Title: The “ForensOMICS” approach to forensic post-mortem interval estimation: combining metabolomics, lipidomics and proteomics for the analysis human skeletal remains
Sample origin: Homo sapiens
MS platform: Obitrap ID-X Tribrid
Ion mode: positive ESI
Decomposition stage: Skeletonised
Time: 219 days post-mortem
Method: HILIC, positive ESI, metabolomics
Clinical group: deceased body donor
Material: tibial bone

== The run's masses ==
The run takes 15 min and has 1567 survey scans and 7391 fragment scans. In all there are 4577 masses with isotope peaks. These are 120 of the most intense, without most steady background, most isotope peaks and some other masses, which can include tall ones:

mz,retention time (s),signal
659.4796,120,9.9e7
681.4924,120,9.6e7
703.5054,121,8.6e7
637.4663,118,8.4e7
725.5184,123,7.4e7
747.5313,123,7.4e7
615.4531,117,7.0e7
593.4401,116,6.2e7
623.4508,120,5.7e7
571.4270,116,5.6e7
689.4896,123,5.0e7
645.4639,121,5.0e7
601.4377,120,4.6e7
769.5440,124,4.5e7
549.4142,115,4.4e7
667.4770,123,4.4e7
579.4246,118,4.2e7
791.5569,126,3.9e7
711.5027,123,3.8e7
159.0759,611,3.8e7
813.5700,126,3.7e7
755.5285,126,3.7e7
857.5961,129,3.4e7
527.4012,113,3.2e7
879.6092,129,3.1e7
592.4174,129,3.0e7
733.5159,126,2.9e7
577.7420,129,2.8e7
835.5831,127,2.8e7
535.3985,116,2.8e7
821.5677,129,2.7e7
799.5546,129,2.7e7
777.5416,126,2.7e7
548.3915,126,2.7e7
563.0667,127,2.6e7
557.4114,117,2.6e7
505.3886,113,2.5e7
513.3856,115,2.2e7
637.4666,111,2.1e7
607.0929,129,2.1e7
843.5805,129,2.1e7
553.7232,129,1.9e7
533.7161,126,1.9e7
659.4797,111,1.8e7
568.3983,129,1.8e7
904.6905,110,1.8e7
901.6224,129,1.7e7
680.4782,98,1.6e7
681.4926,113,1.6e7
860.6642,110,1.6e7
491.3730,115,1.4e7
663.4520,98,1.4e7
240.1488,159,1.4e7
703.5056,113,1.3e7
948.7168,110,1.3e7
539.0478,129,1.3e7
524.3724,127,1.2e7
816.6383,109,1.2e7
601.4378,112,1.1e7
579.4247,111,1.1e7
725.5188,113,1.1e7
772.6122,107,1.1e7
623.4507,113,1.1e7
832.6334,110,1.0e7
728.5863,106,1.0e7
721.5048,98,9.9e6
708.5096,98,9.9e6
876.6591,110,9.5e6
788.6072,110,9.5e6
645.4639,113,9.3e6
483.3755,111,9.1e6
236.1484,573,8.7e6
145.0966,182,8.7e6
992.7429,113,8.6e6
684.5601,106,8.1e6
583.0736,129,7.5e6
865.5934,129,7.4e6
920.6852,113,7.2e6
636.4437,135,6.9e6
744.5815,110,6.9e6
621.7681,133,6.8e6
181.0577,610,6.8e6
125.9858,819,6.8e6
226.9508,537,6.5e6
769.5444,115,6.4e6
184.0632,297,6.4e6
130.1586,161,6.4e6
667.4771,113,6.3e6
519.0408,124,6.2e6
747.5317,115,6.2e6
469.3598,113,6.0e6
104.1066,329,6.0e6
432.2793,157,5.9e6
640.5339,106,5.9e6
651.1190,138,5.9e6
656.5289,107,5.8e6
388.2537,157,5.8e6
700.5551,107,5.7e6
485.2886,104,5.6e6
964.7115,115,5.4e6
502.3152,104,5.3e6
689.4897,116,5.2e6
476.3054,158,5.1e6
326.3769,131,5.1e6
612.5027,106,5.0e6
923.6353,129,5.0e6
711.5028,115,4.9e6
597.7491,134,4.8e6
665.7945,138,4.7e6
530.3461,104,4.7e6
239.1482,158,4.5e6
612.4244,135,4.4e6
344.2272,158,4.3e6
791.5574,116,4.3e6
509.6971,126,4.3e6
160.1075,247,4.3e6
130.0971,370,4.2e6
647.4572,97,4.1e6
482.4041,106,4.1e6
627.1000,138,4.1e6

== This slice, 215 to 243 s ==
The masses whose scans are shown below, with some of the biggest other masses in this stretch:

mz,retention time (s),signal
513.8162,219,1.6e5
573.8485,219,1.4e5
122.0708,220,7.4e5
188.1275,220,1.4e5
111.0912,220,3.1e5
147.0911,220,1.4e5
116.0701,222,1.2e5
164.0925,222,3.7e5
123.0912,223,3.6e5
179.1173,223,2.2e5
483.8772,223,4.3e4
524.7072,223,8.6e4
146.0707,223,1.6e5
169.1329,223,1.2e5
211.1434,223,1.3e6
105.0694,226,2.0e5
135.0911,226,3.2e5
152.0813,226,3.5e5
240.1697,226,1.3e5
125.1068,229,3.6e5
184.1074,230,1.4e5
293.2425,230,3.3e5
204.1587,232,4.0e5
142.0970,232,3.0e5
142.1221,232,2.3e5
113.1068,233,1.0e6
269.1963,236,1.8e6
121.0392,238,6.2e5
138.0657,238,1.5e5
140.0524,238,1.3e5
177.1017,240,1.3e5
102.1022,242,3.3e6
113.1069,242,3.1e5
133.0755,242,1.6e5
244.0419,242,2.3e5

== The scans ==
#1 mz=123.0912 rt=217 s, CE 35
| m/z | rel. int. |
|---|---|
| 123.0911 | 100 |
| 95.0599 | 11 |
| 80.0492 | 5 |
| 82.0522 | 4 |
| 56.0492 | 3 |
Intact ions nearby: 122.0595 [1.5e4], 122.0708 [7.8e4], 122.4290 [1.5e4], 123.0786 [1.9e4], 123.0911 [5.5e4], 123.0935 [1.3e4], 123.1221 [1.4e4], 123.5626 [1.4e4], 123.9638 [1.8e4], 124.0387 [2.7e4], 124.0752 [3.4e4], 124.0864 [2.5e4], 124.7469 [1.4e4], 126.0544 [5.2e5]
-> Ion C7H11N2+, likely [M+H]+ of C7H10N2; structure open. Confidence 0.80. The spectrum may be mixed.
Peak formulas, by exact mass: 123.0911 precursor; 95.0599 C5H7N2+; 80.0492 C5H6N+; 56.0492 C3H6N+

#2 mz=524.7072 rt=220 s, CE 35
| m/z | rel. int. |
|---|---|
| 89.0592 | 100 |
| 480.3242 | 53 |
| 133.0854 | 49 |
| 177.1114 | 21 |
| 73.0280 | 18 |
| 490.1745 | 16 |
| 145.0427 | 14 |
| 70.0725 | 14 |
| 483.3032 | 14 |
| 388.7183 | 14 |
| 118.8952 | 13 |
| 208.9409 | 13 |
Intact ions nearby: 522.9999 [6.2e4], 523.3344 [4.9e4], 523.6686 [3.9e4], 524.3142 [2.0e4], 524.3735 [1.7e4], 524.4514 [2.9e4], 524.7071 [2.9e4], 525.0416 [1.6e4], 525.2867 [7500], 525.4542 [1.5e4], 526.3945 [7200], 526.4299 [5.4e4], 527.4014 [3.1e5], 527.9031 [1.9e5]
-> No confident formula. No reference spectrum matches. The spectrum may be mixed.

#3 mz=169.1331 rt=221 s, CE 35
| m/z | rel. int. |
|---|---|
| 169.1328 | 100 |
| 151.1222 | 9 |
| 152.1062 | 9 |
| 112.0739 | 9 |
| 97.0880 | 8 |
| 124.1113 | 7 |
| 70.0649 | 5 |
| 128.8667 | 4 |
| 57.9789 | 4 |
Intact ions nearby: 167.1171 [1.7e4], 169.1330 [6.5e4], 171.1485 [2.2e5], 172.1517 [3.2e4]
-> Ion C9H17N2O+, likely [M+H]+ of C9H16N2O; structure open. Confidence 0.76.
Peak formulas, by exact mass: 169.1328 precursor; 152.1062 C9H14NO+; 151.1222 C9H15N2+; 124.1113 C8H14N+; 70.0649 C4H8N+
Structure candidates for C9H16N2O [M+H]+, most likely first: 2,2,5,5-tetramethyl-2,5-dihydro-1H-pyrrole-3-carboxamide, CC1(C)C=C(C(N)=O)C(C)(C)N1: 11%; 2,8-diazaspiro[5.5]undecan-1-one, O=C1NCCCC12CCCNC2: 6%; 2,9-diazaspiro[5.5]undecan-1-one, O=C1NCCCC12CCNCC2: 3%; none of these: 80%

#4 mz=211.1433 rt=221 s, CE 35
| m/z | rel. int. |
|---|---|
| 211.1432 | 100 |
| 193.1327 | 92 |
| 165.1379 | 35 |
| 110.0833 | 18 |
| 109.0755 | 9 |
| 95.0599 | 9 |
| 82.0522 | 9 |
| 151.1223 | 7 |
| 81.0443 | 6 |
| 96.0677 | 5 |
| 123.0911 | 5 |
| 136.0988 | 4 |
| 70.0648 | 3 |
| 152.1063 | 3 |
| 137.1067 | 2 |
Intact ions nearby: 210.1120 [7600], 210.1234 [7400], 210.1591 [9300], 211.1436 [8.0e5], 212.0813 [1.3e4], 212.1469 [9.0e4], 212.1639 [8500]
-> Ion C11H19N2O2+, likely [M+H]+ of C11H18N2O2; structure open. Confidence 0.98.
Peak formulas, by exact mass: 211.1432 precursor; 193.1327 C11H17N2O+; 165.1379 C10H17N2+; 151.1223 C9H15N2+; 123.0911 C7H11N2+; 109.0755 C6H9N2+; 95.0599 C5H7N2+; 81.0443 C4H5N2+

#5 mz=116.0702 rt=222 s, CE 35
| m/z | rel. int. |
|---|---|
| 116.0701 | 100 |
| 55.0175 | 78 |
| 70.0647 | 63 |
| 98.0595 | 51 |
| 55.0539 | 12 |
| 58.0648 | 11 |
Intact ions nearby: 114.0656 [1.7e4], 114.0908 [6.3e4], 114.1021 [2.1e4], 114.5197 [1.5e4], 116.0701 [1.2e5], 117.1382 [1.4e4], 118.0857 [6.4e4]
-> Composition C5H10NO2+; not identified further. Confidence 1.00.
Peak formulas, by exact mass: 116.0701 precursor; 98.0595 C5H8NO+; 70.0647 C4H8N+; 58.0648 C3H8N+; 55.0539 C4H7+; 55.0175 C3H3O+

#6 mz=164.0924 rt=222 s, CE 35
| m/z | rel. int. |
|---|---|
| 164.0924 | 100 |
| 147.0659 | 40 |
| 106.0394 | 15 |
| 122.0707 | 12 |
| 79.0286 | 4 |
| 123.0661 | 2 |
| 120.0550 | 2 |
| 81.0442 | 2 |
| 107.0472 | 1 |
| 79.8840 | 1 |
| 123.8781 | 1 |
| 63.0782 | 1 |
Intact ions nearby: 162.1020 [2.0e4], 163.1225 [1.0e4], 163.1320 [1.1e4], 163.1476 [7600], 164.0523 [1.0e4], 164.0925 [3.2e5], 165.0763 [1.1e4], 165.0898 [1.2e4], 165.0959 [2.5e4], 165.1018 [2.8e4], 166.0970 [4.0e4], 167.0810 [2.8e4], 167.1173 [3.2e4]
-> Composition C7H10N5+; not identified further. Confidence 1.00.
Peak formulas, by exact mass: 164.0924 precursor; 147.0659 C7H7N4+; 123.0661 C5H7N4+; 122.0707 C6H8N3+; 106.0394 C5H4N3+; 79.0286 C4H3N2+

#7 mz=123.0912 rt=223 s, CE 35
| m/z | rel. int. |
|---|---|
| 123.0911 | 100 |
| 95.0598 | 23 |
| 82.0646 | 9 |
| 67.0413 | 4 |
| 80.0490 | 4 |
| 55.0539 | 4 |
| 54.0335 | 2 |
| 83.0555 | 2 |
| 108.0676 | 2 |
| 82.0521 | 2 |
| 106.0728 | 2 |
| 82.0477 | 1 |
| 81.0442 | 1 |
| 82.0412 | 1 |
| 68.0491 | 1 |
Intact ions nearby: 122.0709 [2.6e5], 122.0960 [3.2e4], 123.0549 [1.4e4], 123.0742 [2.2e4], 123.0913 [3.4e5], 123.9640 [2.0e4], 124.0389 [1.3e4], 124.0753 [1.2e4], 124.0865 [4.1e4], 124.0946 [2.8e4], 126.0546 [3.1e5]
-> Composition C7H11N2+; not identified further. Confidence 1.00.
Peak formulas, by exact mass: 123.0911 precursor; 95.0598 C5H7N2+; 82.0646 C5H8N+; 81.0442 C4H5N2+; 80.0490 C5H6N+; 55.0539 C4H7+; 54.0335 C3H4N+

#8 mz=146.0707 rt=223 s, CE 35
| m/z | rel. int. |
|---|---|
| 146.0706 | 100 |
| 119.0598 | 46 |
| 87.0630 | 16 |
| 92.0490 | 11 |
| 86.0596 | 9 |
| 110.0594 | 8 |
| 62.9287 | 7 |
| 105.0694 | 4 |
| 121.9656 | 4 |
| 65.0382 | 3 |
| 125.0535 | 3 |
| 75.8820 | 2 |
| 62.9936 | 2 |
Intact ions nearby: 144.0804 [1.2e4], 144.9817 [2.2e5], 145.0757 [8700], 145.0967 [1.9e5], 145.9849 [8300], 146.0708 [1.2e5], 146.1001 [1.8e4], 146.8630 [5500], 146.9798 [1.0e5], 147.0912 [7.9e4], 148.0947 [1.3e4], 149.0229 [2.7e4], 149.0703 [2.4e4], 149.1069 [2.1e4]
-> Best ion formula, uncertain: C8H8N3+. Confidence 0.61.
Peak formulas, by exact mass: 146.0706 precursor; 119.0598 C7H7N2+; 92.0490 C6H6N+; 65.0382 C5H5+
Structure candidates for C8H7N3 [M+H]+, most likely first: 6-Quinoxalinamine, Nc1ccc2nccnc2c1: 15%; none of these: 85%

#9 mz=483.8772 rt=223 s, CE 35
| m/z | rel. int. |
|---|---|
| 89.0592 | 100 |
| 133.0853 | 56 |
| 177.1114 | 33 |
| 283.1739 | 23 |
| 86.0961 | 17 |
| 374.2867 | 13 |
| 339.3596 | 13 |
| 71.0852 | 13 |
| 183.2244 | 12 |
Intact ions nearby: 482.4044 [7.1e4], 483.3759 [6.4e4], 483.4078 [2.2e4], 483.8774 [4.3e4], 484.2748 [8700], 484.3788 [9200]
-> No confident formula. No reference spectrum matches. The spectrum may be mixed.

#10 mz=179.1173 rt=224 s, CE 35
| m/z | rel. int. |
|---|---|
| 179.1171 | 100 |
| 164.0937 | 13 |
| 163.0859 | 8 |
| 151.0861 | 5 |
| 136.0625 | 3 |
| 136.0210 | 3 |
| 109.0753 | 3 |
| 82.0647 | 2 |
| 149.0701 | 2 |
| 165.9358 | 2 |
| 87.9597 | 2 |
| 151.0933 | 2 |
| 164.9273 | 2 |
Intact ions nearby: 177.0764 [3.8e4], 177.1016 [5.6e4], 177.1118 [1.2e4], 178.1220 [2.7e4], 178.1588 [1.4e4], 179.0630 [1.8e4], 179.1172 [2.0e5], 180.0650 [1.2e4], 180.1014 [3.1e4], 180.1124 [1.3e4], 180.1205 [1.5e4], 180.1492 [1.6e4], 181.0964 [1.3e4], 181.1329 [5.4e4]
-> Composition C10H15N2O+; not identified further. Confidence 1.00.
Peak formulas, by exact mass: 179.1171 precursor; 164.0937 C9H12N2O+•; 163.0859 C9H11N2O+; 151.0861 C8H11N2O+; 149.0701 C8H9N2O+; 136.0625 C7H8N2O+•; 109.0753 C6H9N2+; 82.0647 C5H8N+

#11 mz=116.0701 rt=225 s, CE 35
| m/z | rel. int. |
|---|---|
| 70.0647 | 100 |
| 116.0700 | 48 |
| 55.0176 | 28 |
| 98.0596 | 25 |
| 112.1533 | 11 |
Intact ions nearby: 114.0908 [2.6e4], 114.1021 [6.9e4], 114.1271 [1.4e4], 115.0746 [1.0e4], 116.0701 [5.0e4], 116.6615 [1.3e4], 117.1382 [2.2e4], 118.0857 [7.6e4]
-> Ion C5H10NO2+, likely [M+H]+ of C5H9NO2; structure open. Confidence 0.83.
Peak formulas, by exact mass: 116.0700 precursor; 98.0596 C5H8NO+; 70.0647 C4H8N+; 55.0176 C3H3O+
Structure candidates for C5H9NO2 [M+H]+, most likely first: Proline, O=C(O)C1CCCN1: 14%; none of these: 86%

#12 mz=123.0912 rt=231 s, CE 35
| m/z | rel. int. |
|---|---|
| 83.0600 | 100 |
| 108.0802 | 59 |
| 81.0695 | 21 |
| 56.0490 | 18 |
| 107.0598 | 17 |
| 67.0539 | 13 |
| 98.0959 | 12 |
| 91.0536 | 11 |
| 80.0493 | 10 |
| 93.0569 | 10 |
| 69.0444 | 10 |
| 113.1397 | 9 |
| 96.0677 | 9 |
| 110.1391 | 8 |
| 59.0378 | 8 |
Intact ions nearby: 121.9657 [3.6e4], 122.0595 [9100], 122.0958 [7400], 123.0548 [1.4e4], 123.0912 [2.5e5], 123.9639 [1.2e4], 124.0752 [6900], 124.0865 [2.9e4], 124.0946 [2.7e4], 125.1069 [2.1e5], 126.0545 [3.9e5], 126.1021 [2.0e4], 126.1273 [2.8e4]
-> Composition C7H11N2+; not identified further. Confidence 0.97.
Peak formulas, by exact mass: 107.0598 C6H7N2+; 83.0600 C4H7N2+; 81.0695 C6H9+; 80.0493 C5H6N+; 69.0444 C3H5N2+; 67.0539 C5H7+; 56.0490 C3H6N+
Structure candidates for C7H11N2 [M]+, most likely first: 1-methyl-3-prop-2-enylimidazol-1-ium, C=CCn1cc[n+](C)c1: 19%; none of these: 81%

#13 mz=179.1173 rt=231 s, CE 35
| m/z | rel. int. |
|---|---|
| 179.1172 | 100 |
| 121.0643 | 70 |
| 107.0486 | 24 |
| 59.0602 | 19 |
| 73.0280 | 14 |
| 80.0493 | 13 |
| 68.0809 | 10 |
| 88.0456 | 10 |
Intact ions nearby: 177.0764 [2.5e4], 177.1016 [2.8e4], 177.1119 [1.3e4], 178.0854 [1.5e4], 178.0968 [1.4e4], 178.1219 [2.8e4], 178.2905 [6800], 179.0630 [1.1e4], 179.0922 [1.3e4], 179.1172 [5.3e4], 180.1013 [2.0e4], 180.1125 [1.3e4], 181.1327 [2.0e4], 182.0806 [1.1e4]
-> Composition C10H15N2O+; not identified further. Confidence 1.00. Likely class: Phenol ethers.
Peak formulas, by exact mass: 179.1172 precursor; 121.0643 C8H9O+; 107.0486 C7H7O+; 80.0493 C5H6N+; 59.0602 C2H7N2+

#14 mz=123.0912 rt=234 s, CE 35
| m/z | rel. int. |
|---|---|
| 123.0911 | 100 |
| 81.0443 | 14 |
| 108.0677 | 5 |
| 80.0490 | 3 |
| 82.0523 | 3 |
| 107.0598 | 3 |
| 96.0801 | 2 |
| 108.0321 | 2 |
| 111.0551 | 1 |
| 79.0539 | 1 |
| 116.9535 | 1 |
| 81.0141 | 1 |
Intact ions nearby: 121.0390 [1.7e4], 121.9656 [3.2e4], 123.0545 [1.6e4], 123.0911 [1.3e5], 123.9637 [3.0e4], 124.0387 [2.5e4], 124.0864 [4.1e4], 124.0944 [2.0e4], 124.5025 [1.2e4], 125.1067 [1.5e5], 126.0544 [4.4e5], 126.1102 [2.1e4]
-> Ion C7H11N2+, likely [M+H]+ of C7H10N2; structure open. Confidence 0.71.
Peak formulas, by exact mass: 123.0911 precursor; 108.0677 C6H8N2+•; 107.0598 C6H7N2+; 96.0801 C6H10N+; 81.0443 C4H5N2+; 80.0490 C5H6N+; 79.0539 C6H7+

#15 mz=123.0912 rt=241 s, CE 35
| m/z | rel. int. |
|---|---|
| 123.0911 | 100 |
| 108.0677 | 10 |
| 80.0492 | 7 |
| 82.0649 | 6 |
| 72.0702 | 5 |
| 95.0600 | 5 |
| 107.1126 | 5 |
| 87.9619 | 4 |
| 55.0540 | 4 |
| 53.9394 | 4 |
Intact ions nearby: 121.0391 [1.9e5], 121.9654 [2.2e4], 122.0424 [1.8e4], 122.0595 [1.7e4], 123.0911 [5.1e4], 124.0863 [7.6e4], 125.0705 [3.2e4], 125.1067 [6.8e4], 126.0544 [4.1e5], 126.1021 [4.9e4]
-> Composition C7H11N2+; not identified further. Confidence 1.00.
Peak formulas, by exact mass: 123.0911 precursor; 108.0677 C6H8N2+•; 95.0600 C5H7N2+; 82.0649 C5H8N+; 80.0492 C5H6N+; 55.0540 C4H7+

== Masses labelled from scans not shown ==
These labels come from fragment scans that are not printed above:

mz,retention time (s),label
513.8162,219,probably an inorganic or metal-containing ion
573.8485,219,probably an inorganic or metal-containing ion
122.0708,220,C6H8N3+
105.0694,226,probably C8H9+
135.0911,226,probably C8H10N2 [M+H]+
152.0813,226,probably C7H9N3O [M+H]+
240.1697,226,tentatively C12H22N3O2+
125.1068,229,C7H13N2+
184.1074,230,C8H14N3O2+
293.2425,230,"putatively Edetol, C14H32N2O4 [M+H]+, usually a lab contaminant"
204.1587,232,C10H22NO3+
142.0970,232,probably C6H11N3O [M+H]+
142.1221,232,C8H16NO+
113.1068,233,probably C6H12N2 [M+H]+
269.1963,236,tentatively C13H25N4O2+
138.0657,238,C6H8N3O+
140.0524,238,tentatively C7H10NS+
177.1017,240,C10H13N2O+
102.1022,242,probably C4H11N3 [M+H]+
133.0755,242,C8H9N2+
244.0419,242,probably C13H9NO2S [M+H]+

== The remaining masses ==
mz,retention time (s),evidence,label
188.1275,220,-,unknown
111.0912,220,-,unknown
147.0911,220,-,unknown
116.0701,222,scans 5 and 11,probably C5H9NO2 [M+H]+
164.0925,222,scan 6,C7H10N5+
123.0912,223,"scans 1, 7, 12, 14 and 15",probably C7H10N2 [M+H]+ (the spectrum may be mixed)
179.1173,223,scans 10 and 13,C10H15N2O+
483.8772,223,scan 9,unknown
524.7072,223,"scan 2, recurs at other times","unknown (perhaps background, or a peak's tail)"
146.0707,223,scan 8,tentatively C8H8N3+
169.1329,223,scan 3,probably C9H16N2O [M+H]+
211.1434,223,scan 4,probably C11H18N2O2 [M+H]+
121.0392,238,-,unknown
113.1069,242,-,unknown